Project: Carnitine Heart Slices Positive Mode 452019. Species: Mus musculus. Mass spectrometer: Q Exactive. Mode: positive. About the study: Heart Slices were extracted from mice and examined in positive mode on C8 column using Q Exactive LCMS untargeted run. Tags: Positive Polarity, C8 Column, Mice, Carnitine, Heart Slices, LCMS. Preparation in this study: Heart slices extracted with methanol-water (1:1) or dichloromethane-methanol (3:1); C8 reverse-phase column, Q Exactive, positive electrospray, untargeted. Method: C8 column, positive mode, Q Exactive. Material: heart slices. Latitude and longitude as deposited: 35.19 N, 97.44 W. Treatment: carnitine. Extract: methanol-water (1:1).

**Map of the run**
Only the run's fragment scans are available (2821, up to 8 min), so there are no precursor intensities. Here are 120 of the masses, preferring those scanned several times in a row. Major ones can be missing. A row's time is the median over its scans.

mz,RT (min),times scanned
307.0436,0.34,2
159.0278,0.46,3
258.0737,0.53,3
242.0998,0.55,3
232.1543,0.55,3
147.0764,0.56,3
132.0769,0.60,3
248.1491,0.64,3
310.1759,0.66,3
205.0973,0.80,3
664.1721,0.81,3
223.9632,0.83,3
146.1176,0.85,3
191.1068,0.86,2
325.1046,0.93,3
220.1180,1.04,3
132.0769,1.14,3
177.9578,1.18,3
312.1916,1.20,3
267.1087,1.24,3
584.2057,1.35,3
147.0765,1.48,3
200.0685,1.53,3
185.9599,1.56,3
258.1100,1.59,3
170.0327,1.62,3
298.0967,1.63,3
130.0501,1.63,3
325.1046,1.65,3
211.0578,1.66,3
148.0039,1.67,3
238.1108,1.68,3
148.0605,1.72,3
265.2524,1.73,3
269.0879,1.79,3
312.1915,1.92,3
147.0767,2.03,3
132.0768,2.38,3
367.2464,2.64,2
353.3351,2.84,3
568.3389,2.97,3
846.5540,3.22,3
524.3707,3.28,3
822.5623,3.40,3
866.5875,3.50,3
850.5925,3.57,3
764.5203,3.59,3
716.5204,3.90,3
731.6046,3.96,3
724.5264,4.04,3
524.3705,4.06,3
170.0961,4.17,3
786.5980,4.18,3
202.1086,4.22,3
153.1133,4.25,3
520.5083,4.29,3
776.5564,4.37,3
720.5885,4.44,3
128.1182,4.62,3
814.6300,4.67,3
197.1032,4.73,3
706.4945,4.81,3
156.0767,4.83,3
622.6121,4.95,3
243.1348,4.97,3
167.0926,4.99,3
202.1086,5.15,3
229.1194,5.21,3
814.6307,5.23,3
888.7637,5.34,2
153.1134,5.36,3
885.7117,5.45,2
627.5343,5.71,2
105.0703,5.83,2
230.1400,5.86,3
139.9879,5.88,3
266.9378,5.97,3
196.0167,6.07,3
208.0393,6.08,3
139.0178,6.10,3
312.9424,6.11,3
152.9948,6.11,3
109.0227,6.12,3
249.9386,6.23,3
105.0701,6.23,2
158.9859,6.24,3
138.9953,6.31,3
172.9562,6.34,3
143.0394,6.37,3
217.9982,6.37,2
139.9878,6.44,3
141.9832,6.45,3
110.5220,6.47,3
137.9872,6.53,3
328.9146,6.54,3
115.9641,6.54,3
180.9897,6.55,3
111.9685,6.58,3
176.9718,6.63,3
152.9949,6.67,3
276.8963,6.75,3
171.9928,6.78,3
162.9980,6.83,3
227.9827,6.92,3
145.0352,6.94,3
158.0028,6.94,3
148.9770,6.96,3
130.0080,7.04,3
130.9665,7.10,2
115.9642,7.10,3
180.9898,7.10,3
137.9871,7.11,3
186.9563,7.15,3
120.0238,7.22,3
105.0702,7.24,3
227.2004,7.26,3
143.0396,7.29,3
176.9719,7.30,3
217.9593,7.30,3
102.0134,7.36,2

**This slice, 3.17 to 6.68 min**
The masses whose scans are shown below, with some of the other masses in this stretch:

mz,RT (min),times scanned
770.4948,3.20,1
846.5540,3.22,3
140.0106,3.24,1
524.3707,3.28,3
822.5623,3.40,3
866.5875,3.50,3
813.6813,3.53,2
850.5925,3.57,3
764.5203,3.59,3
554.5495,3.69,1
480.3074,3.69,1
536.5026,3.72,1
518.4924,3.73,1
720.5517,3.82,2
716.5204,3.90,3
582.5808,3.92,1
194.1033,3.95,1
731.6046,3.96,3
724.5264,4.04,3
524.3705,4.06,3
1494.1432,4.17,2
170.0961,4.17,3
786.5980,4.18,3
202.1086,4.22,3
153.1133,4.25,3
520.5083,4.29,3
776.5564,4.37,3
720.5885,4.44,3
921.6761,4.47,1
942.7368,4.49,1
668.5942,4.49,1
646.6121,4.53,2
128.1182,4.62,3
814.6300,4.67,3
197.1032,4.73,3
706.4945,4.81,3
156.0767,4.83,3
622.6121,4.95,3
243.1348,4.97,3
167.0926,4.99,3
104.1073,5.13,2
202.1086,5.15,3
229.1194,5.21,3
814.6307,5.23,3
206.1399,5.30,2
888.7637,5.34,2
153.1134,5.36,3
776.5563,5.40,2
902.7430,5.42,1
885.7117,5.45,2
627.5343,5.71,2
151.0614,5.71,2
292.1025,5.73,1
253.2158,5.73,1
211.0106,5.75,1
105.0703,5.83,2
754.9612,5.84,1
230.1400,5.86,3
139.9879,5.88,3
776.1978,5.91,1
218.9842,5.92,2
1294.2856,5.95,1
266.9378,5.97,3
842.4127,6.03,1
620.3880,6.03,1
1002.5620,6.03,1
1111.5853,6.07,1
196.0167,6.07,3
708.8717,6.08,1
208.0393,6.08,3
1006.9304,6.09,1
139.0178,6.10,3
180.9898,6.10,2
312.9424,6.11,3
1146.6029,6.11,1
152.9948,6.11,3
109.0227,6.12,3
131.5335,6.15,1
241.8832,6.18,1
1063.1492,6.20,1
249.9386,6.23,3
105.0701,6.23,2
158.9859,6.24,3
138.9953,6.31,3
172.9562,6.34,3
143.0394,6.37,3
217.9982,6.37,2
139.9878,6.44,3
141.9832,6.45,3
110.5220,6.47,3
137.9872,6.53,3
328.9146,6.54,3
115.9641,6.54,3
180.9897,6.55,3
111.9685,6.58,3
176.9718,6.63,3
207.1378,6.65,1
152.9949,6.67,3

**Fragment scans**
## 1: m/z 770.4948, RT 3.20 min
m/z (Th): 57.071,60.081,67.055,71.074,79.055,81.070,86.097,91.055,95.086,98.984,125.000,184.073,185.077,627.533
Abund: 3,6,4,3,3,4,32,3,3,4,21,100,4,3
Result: A weak lead: PS 35:4, C41H72NO10P, [M+H]+. This scan alone may not settle the call. Confidence 0.67.
Fragment ions:
184.073 = C5H15NO4P+
125.000 = C2H6O4P+
86.097 = C5H12N+
60.081 = C3H10N+

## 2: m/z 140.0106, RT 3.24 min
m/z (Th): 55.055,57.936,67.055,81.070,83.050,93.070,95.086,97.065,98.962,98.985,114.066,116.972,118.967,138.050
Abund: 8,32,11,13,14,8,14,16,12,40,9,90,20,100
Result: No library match. Formula: undetermined.

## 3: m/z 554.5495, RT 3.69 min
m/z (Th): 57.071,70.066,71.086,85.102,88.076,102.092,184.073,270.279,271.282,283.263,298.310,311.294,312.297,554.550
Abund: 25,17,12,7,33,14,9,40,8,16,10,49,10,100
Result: The ion is C35H72NO3+. Confidence 0.99.
Fragment ions:
554.550 = C35H72NO3+ (precursor)
311.294 = C20H39O2+
298.310 = C19H40NO+
283.263 = C18H35O2+
270.279 = C17H36NO+
85.102 = C6H13+
71.086 = C5H11+
57.071 = C4H9+

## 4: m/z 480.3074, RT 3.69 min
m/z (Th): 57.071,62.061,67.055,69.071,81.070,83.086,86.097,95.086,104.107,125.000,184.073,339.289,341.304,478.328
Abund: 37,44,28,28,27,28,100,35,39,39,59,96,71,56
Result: The ion is C23H47NO7P+. Confidence 0.97. Likely class: Glycerophospholipids.
Fragment ions:
341.304 = C21H41O3+
339.289 = C21H39O3+
184.073 = C5H15NO4P+
125.000 = C2H6O4P+
104.107 = C5H14NO+
95.086 = C7H11+
86.097 = C5H12N+
83.086 = C6H11+
81.070 = C6H9+
69.071 = C5H9+
67.055 = C5H7+
62.061 = C2H8NO+
57.071 = C4H9+

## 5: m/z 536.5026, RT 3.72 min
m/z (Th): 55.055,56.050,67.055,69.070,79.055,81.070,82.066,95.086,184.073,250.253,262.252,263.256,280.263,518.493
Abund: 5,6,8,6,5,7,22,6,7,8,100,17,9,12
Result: C34H66NO3+; most likely C34H65NO3 as [M+H]+. No structure assigned. Confidence 0.99.
Fragment ions:
518.493 = C34H64NO2+
280.263 = C18H34NO+
262.252 = C18H32N+
250.253 = C17H32N+
95.086 = C7H11+
82.066 = C5H8N+
81.070 = C6H9+
79.055 = C6H7+
69.070 = C5H9+
67.055 = C5H7+
56.050 = C3H6N+
55.055 = C4H7+

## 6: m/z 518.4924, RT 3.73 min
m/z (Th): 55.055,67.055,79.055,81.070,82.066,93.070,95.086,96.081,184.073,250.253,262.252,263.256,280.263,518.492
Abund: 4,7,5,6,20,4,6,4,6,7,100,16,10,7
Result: Comes out with scan 5, and the two masses fit one molecule, C34H65NO3, as [M+H]+ there and [M+H-H2O]+ here. A weak lead: Cer 34:2;O2, C34H65NO3, [M+H-H2O]+. Confidence 0.60.
Fragment ions:
518.492 = C34H64NO2+ (precursor)
280.263 = C18H34NO+
262.252 = C18H32N+
250.253 = C17H32N+
96.081 = C6H10N+
95.086 = C7H11+
82.066 = C5H8N+
81.070 = C6H9+
79.055 = C6H7+
67.055 = C5H7+
55.055 = C4H7+

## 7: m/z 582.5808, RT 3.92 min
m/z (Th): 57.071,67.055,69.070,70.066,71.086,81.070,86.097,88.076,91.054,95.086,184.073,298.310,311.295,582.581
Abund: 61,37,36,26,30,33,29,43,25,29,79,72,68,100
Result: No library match. Formula: undetermined. Low-mass fragments fit 95.086 C7H11+, 91.054 C7H7+, 88.076 C4H10NO+, 86.097 C5H12N+, 81.070 C6H9+, 71.086 C5H11+, 70.066 C4H8N+, 69.070 C5H9+, 67.055 C5H7+, 57.071 C4H9+. Commonly read as 91.054 (benzyl or tropylium), 70.066 (proline immonium), though other structures fit.

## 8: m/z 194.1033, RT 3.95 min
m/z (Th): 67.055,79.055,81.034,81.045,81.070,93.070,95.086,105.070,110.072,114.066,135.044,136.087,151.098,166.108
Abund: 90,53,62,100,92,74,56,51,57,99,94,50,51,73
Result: Tentative composition C8H12N5O+. This ion alone may not settle the call. Confidence 0.88.
Fragment ions:
166.108 = C7H12N5+
151.098 = C7H11N4+
136.087 = C7H10N3+
114.066 = C4H8N3O+
110.072 = C5H8N3+
81.045 = C4H5N2+
81.034 = C5H5O+
67.055 = C5H7+

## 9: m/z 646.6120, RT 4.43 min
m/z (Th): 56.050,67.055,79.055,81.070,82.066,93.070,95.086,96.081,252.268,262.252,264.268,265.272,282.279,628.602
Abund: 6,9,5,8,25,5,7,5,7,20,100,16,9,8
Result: The fragments point to ceramide: Cer 18:1;O2/24:2, C42H79NO3, [M+H]+.
Fragment ions:
628.602 = C42H78NO2+
282.279 = C18H36NO+
264.268 = C18H34N+
262.252 = C18H32N+
252.268 = C17H34N+
96.081 = C6H10N+
95.086 = C7H11+
93.070 = C7H9+
82.066 = C5H8N+
81.070 = C6H9+
79.055 = C6H7+
67.055 = C5H7+
56.050 = C3H6N+

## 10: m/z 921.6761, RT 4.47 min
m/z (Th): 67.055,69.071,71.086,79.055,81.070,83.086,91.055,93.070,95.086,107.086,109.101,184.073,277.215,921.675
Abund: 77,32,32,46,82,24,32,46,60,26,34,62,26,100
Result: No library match. Formula: undetermined. Low-mass fragments fit 109.101 C8H13+, 107.086 C8H11+, 95.086 C7H11+, 93.070 C7H9+, 91.055 C7H7+, 83.086 C6H11+, 81.070 C6H9+, 79.055 C6H7+, 71.086 C5H11+, 69.071 C5H9+, 67.055 C5H7+. Commonly read as 91.055 (benzyl or tropylium), though other structures fit.

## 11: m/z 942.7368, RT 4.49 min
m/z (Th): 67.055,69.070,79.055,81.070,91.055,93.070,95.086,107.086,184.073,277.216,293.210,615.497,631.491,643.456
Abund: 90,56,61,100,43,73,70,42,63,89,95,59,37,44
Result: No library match. Formula: undetermined. Low-mass fragments fit 107.086 C8H11+, 95.086 C7H11+, 93.070 C7H9+, 91.055 C7H7+, 81.070 C6H9+, 79.055 C6H7+, 69.070 C5H9+, 67.055 C5H7+. Commonly read as 91.055 (benzyl or tropylium), though other structures fit.

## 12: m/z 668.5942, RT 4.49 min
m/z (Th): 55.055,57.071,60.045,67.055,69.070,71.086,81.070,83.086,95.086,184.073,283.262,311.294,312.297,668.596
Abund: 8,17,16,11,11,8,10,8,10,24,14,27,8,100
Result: Appears at about the same time as scan 9, and together they fit one molecule, C42H79NO3, as [M+H]+ there and [M+Na]+ here. From this scan alone: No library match. Formula: undetermined. Low-mass fragments fit 95.086 C7H11+, 83.086 C6H11+, 81.070 C6H9+, 71.086 C5H11+, 69.070 C5H9+, 67.055 C5H7+, 60.045 C2H6NO+, 57.071 C4H9+, 55.055 C4H7+.

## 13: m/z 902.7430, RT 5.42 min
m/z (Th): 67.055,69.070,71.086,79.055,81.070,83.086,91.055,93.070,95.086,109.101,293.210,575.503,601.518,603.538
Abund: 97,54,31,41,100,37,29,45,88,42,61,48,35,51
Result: Tentative composition C53H101NNaO8+. This ion alone may not settle the call. Confidence 0.79.
Fragment ions:
603.538 = C39H71O4+
109.101 = C8H13+
95.086 = C7H11+
93.070 = C7H9+
91.055 = C7H7+
83.086 = C6H11+
81.070 = C6H9+
79.055 = C6H7+
71.086 = C5H11+
69.070 = C5H9+
67.055 = C5H7+

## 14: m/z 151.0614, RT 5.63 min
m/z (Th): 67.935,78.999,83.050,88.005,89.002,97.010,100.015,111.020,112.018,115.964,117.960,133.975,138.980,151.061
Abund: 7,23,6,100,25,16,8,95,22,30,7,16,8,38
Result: Tentative composition C6H7N4O+. The call may need more than this one scan. Much of the strong signal is not assigned to this ion.

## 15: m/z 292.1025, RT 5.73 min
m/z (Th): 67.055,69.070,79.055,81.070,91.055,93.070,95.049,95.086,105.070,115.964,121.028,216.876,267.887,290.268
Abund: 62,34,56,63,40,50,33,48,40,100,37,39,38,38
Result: Tentative composition C11H18NO8+. This scan alone may not settle the call. Confidence 0.87.
Candidates, with the chance of each:
5-N-Acetyl-2-deoxy-2,3-didehydro-neuraminic acid, CC(=O)NC1C(O)C=C(C(=O)O)OC1C(O)C(O)CO as [M+H]+ (27%)
N-acetylneuraminate, CC(=O)NC1C(O)CC(O)(C(=O)O)OC1C(O)C(O)CO as [M+H-H2O]+ (8%)
CC(=O)NC1C2CC(O)(OC1C(O)C(O)CO)C(=O)O2 as [M+H]+ (7%)
N-acetyl-2,7-anhydro-alpha-neuraminic acid, CC(=O)NC1C(O)CC2(C(=O)O)OC(C(O)CO)C1O2 as [M+H]+ (5%)
CC(=O)NC1C=C(C(=O)O)OC(C(O)C(O)CO)C1O as [M+H]+ (5%)
something else (48%)
Fragment ions:
121.028 = C7H5O2+
105.070 = C8H9+
95.086 = C7H11+
95.049 = C6H7O+
93.070 = C7H9+
91.055 = C7H7+
81.070 = C6H9+
79.055 = C6H7+
69.070 = C5H9+
67.055 = C5H7+

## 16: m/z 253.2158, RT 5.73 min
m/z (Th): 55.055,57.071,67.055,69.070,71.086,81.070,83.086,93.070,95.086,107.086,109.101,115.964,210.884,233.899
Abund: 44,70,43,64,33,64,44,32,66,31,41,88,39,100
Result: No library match. Formula: undetermined. Low-mass fragments fit 109.101 C8H13+, 107.086 C8H11+, 95.086 C7H11+, 93.070 C7H9+, 83.086 C6H11+, 81.070 C6H9+, 71.086 C5H11+, 69.070 C5H9+, 67.055 C5H7+, 57.071 C4H9+, 55.055 C4H7+.

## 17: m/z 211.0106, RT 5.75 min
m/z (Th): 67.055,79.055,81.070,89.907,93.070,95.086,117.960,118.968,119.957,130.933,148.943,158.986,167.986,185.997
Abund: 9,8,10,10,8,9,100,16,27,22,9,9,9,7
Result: Reads as inorganic or metal-containing ion. Confidence 0.80.

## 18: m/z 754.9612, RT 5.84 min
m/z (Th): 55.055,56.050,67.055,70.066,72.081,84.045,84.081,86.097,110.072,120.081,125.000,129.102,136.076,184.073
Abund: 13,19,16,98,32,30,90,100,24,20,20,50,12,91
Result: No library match. Formula: undetermined. Low-mass fragments fit 120.081 C8H10N+, 110.072 C5H8N3+, 86.097 C5H12N+, 84.081 C5H10N+, 84.045 C4H6NO+, 72.081 C4H10N+, 70.066 C4H8N+, 67.055 C5H7+, 56.050 C3H6N+, 55.055 C4H7+. Commonly read as 120.081 (phenylalanine immonium), 110.072 (histidine immonium), 84.081 (lysine or pipecolate immonium), though other structures fit.

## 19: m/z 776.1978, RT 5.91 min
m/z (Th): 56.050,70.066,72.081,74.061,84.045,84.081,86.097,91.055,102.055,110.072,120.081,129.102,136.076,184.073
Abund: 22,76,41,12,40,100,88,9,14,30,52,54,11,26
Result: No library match. Formula: undetermined. Low-mass fragments fit 120.081 C8H10N+, 110.072 C5H8N3+, 102.055 C4H8NO2+, 91.055 C7H7+, 86.097 C5H12N+, 84.081 C5H10N+, 84.045 C4H6NO+, 74.061 C3H8NO+, 72.081 C4H10N+, 70.066 C4H8N+, 56.050 C3H6N+. Commonly read as 120.081 (phenylalanine immonium), 110.072 (histidine immonium), 84.081 (lysine or pipecolate immonium), though other structures fit.

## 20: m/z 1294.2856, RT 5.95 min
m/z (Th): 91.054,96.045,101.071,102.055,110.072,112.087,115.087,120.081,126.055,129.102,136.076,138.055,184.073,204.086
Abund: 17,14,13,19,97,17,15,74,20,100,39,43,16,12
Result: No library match. Formula: undetermined. Low-mass fragments fit 120.081 C8H10N+, 115.087 C5H11N2O+, 112.087 C5H10N3+, 110.072 C5H8N3+, 102.055 C4H8NO2+, 101.071 C4H9N2O+, 91.054 C7H7+. Commonly read as 120.081 (phenylalanine immonium), 110.072 (histidine immonium), 91.054 (benzyl or tropylium), though other structures fit.

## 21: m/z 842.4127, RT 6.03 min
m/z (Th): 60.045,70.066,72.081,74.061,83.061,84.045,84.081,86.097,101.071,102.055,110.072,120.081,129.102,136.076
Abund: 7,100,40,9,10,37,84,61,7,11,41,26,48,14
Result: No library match. Formula: undetermined. Low-mass fragments fit 120.081 C8H10N+, 110.072 C5H8N3+, 102.055 C4H8NO2+, 101.071 C4H9N2O+, 86.097 C5H12N+, 84.081 C5H10N+, 84.045 C4H6NO+, 83.061 C4H7N2+, 74.061 C3H8NO+, 72.081 C4H10N+, 70.066 C4H8N+, 60.045 C2H6NO+. Commonly read as 120.081 (phenylalanine immonium), 110.072 (histidine immonium), 84.081 (lysine or pipecolate immonium), though other structures fit.

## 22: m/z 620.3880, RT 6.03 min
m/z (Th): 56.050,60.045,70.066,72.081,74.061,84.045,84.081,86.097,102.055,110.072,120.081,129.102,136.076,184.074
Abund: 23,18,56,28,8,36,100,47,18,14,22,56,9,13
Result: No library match. Formula: undetermined. Low-mass fragments fit 136.076 C8H10NO+, 120.081 C8H10N+, 110.072 C5H8N3+, 102.055 C4H8NO2+, 86.097 C5H12N+, 84.081 C5H10N+, 84.045 C4H6NO+, 74.061 C3H8NO+, 72.081 C4H10N+, 70.066 C4H8N+, 60.045 C2H6NO+, 56.050 C3H6N+. Commonly read as 120.081 (phenylalanine immonium), 84.081 (lysine or pipecolate immonium), 84.045 (glutamate or glutamine fragment), though other structures fit.

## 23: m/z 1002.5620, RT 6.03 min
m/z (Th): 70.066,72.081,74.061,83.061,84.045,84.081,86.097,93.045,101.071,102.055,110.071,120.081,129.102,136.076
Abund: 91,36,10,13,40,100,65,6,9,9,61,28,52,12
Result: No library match. Formula: undetermined. Low-mass fragments fit 120.081 C8H10N+, 110.071 C5H8N3+, 102.055 C4H8NO2+, 101.071 C4H9N2O+, 93.045 C5H5N2+, 86.097 C5H12N+, 84.081 C5H10N+, 84.045 C4H6NO+, 83.061 C4H7N2+, 74.061 C3H8NO+, 72.081 C4H10N+, 70.066 C4H8N+. Commonly read as 120.081 (phenylalanine immonium), 110.071 (histidine immonium), 86.097 (leucine or isoleucine immonium), though other structures fit.

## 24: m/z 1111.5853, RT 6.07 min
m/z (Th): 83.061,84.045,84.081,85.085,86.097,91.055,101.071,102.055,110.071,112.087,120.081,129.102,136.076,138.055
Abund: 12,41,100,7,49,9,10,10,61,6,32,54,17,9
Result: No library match. Formula: undetermined. Low-mass fragments fit 120.081 C8H10N+, 112.087 C5H10N3+, 110.071 C5H8N3+, 102.055 C4H8NO2+, 101.071 C4H9N2O+, 91.055 C7H7+, 86.097 C5H12N+, 84.081 C5H10N+, 84.045 C4H6NO+, 83.061 C4H7N2+. Commonly read as 120.081 (phenylalanine immonium), 110.071 (histidine immonium), 86.097 (leucine or isoleucine immonium), though other structures fit.

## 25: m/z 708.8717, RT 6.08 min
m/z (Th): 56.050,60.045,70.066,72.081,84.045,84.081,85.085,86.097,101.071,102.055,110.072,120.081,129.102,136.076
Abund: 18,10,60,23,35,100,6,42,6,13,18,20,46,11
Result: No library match. Formula: undetermined. Low-mass fragments fit 120.081 C8H10N+, 110.072 C5H8N3+, 102.055 C4H8NO2+, 101.071 C4H9N2O+, 86.097 C5H12N+, 84.081 C5H10N+, 84.045 C4H6NO+, 72.081 C4H10N+, 70.066 C4H8N+, 60.045 C2H6NO+, 56.050 C3H6N+. Commonly read as 120.081 (phenylalanine immonium), 110.072 (histidine immonium), 84.081 (lysine or pipecolate immonium), though other structures fit.

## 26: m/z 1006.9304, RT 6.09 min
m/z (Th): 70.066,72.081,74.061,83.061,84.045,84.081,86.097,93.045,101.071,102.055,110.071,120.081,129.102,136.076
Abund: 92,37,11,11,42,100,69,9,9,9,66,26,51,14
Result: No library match. Formula: undetermined. Low-mass fragments fit 120.081 C8H10N+, 110.071 C5H8N3+, 102.055 C4H8NO2+, 101.071 C4H9N2O+, 93.045 C5H5N2+, 86.097 C5H12N+, 84.081 C5H10N+, 84.045 C4H6NO+, 83.061 C4H7N2+, 74.061 C3H8NO+, 72.081 C4H10N+, 70.066 C4H8N+. Commonly read as 120.081 (phenylalanine immonium), 110.071 (histidine immonium), 84.081 (lysine or pipecolate immonium), though other structures fit.

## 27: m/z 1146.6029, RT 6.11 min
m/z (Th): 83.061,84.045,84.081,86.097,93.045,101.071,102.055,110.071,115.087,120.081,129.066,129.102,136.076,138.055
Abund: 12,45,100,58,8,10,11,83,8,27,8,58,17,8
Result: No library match. Formula: undetermined. Low-mass fragments fit 129.066 C5H9N2O2+, 120.081 C8H10N+, 115.087 C5H11N2O+, 110.071 C5H8N3+, 102.055 C4H8NO2+, 101.071 C4H9N2O+, 93.045 C5H5N2+, 86.097 C5H12N+, 84.081 C5H10N+, 84.045 C4H6NO+, 83.061 C4H7N2+. Commonly read as 120.081 (phenylalanine immonium), 110.071 (histidine immonium), 86.097 (leucine or isoleucine immonium), though other structures fit.

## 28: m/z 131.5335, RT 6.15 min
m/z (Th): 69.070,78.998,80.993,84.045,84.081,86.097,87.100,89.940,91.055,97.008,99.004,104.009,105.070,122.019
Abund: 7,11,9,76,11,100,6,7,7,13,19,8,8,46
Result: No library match. Formula: undetermined.

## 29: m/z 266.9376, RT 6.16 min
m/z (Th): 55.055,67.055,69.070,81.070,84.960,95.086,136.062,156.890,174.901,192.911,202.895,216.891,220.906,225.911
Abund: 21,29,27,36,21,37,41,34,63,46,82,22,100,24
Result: Reads as inorganic or metal-containing ion. Confidence 0.80.

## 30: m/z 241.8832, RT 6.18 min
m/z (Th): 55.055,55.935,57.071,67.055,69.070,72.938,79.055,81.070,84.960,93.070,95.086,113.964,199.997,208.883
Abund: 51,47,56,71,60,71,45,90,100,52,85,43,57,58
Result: Reads as inorganic or metal-containing ion. This scan alone may not settle the call. Confidence 0.78.

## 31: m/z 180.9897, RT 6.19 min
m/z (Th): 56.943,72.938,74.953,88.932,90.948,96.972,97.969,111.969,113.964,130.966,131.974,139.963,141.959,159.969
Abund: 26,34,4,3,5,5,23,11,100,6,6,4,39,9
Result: Reads as inorganic or metal-containing ion. Confidence 0.80.

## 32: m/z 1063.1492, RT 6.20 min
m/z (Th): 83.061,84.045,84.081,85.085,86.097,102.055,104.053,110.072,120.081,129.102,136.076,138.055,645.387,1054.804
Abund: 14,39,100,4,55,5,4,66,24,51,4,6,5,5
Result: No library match. Formula: undetermined. Low-mass fragments fit 120.081 C8H10N+, 86.097 C5H12N+, 84.081 C5H10N+, 84.045 C4H6NO+, 83.061 C4H7N2+. Commonly read as 120.081 (phenylalanine immonium), 86.097 (leucine or isoleucine immonium), 84.081 (lysine or pipecolate immonium), though other structures fit.

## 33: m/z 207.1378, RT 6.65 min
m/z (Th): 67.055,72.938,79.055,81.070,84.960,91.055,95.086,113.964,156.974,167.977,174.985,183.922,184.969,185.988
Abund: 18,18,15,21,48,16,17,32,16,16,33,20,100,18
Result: Tentative composition C13H19O2+. The call may need more than this one scan. Much of the strong signal is not assigned to this ion.

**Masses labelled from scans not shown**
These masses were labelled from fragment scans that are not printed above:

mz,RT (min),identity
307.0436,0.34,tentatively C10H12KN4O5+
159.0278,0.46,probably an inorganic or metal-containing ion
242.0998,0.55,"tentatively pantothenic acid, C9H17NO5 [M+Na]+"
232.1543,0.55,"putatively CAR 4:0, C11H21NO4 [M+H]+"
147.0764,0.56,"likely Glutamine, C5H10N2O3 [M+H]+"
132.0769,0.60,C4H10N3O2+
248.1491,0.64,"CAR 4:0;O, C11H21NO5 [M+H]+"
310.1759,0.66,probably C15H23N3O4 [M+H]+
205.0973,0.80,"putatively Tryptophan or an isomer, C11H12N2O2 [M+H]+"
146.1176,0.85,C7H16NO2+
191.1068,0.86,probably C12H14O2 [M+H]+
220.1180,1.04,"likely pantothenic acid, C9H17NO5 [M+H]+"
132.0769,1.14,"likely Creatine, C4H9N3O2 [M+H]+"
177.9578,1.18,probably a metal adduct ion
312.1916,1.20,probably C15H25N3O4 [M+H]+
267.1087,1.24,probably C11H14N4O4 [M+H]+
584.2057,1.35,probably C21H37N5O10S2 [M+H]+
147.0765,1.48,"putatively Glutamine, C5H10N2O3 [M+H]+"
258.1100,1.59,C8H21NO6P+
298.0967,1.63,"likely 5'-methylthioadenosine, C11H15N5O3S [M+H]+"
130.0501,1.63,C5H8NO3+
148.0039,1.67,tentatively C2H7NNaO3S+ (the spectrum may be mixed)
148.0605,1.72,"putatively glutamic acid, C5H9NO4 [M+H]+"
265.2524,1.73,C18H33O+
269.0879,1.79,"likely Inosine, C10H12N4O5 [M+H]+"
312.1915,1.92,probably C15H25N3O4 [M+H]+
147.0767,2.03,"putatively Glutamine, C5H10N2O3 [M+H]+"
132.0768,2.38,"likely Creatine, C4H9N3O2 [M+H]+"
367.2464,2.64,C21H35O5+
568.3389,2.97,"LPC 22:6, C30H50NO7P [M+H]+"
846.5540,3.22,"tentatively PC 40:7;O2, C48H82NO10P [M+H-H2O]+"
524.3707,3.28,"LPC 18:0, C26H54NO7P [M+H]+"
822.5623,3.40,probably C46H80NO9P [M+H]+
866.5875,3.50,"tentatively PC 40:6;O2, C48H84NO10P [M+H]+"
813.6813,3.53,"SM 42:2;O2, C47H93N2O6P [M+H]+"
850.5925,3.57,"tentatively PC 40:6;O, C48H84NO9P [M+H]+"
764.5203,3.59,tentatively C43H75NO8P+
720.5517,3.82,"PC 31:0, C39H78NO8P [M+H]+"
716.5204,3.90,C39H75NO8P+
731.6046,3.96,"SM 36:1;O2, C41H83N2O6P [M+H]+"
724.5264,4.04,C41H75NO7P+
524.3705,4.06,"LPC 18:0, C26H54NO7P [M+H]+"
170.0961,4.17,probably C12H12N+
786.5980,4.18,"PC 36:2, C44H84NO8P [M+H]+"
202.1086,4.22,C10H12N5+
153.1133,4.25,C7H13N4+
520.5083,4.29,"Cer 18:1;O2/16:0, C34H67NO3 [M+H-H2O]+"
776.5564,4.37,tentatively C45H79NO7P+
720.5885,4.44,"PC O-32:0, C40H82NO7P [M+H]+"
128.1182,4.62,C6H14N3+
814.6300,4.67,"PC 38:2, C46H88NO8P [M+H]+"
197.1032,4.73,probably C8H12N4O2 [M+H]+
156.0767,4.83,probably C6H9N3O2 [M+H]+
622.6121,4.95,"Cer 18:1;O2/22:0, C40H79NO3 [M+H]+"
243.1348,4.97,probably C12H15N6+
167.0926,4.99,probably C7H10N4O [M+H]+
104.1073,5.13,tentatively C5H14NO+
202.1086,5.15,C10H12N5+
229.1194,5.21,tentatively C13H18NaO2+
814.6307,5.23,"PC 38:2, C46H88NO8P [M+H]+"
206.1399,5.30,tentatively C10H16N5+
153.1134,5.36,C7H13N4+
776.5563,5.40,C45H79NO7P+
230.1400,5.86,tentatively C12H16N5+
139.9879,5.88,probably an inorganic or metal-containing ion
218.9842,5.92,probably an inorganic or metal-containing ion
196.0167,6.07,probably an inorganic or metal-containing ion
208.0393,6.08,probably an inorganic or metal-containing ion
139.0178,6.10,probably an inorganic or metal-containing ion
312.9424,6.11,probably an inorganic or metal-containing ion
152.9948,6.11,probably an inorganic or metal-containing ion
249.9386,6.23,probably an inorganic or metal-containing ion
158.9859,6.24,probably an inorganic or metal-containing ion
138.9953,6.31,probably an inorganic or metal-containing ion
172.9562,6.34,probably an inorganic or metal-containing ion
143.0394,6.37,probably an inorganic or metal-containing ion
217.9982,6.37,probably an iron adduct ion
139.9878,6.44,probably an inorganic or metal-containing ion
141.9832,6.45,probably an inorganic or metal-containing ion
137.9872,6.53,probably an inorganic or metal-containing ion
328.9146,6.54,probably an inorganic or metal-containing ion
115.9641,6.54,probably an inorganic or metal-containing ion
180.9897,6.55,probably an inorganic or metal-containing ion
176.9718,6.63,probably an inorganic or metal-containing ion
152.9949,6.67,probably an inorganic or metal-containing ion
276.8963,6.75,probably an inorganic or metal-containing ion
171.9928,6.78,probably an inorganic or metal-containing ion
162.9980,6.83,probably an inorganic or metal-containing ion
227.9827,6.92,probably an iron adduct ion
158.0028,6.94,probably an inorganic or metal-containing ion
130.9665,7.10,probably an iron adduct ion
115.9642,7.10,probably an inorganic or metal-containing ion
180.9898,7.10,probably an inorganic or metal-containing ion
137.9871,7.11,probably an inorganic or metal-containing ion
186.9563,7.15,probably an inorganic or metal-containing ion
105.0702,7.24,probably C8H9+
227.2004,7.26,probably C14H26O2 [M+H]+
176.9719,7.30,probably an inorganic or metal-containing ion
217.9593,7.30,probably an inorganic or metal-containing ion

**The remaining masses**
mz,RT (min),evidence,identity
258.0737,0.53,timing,probably [M+K]+ of the molecule that gives 242.0998 (tentatively pantothenic acid)
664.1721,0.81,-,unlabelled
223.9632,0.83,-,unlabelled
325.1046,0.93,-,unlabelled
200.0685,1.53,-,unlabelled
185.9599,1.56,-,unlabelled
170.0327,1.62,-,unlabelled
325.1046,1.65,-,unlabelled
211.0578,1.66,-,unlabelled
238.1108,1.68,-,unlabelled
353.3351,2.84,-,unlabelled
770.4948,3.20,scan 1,"tentatively PS 35:4, C41H72NO10P [M+H]+"
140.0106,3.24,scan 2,unlabelled
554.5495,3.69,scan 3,C35H72NO3+
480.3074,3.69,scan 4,C23H47NO7P+
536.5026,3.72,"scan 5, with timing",probably [M+H]+ of the molecule that gives 518.4924 (tentatively Cer 34:2;O2)
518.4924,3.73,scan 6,"tentatively Cer 34:2;O2, C34H65NO3 [M+H-H2O]+"
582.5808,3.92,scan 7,unlabelled
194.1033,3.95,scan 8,tentatively C8H12N5O+
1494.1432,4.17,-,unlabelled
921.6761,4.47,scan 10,unlabelled
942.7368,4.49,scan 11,unlabelled
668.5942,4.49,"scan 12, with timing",probably [M+Na]+ of the molecule that gives 646.6121 (Cer 18:1;O2/24:2)
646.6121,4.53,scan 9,"Cer 18:1;O2/24:2, C42H79NO3 [M+H]+"
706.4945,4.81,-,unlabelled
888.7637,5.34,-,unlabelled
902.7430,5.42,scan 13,tentatively C53H101NNaO8+
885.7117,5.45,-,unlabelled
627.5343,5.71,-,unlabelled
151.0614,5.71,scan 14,tentatively C6H7N4O+ (the spectrum may be mixed)
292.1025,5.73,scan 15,tentatively C11H18NO8+
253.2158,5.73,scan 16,unlabelled
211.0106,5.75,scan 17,probably an inorganic or metal-containing ion
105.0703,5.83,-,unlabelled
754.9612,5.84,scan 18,unlabelled
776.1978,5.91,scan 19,unlabelled
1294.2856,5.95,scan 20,unlabelled
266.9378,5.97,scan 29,probably an inorganic or metal-containing ion
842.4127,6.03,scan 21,unlabelled
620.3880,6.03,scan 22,unlabelled
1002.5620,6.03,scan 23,unlabelled
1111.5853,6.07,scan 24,unlabelled
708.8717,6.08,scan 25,unlabelled
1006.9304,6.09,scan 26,unlabelled
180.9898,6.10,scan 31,probably an inorganic or metal-containing ion
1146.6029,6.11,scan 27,unlabelled
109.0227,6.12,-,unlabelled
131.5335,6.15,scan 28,unlabelled
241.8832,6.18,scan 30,probably an inorganic or metal-containing ion
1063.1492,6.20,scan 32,unlabelled
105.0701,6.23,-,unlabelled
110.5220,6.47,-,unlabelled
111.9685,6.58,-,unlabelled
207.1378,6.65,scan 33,tentatively C13H19O2+ (the spectrum may be mixed)
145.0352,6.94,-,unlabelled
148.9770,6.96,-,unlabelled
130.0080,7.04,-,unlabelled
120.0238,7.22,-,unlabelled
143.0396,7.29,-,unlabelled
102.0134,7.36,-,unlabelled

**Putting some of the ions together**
- At 0.55 min, 2 masses probably come from one molecule, tentatively pantothenic acid (C9H17NO5): 242.0998 [M+Na]+ and 258.0737 [M+K]+.
- At 3.73 min, 2 masses probably come from one molecule, tentatively Cer 34:2;O2 (C34H65NO3): 518.4924 [M+H-H2O]+ and 536.5026 [M+H]+.
- At 4.53 min, 2 masses probably come from one molecule, Cer 18:1;O2/24:2 (C42H79NO3): 646.6121 [M+H]+ and 668.5942 [M+Na]+.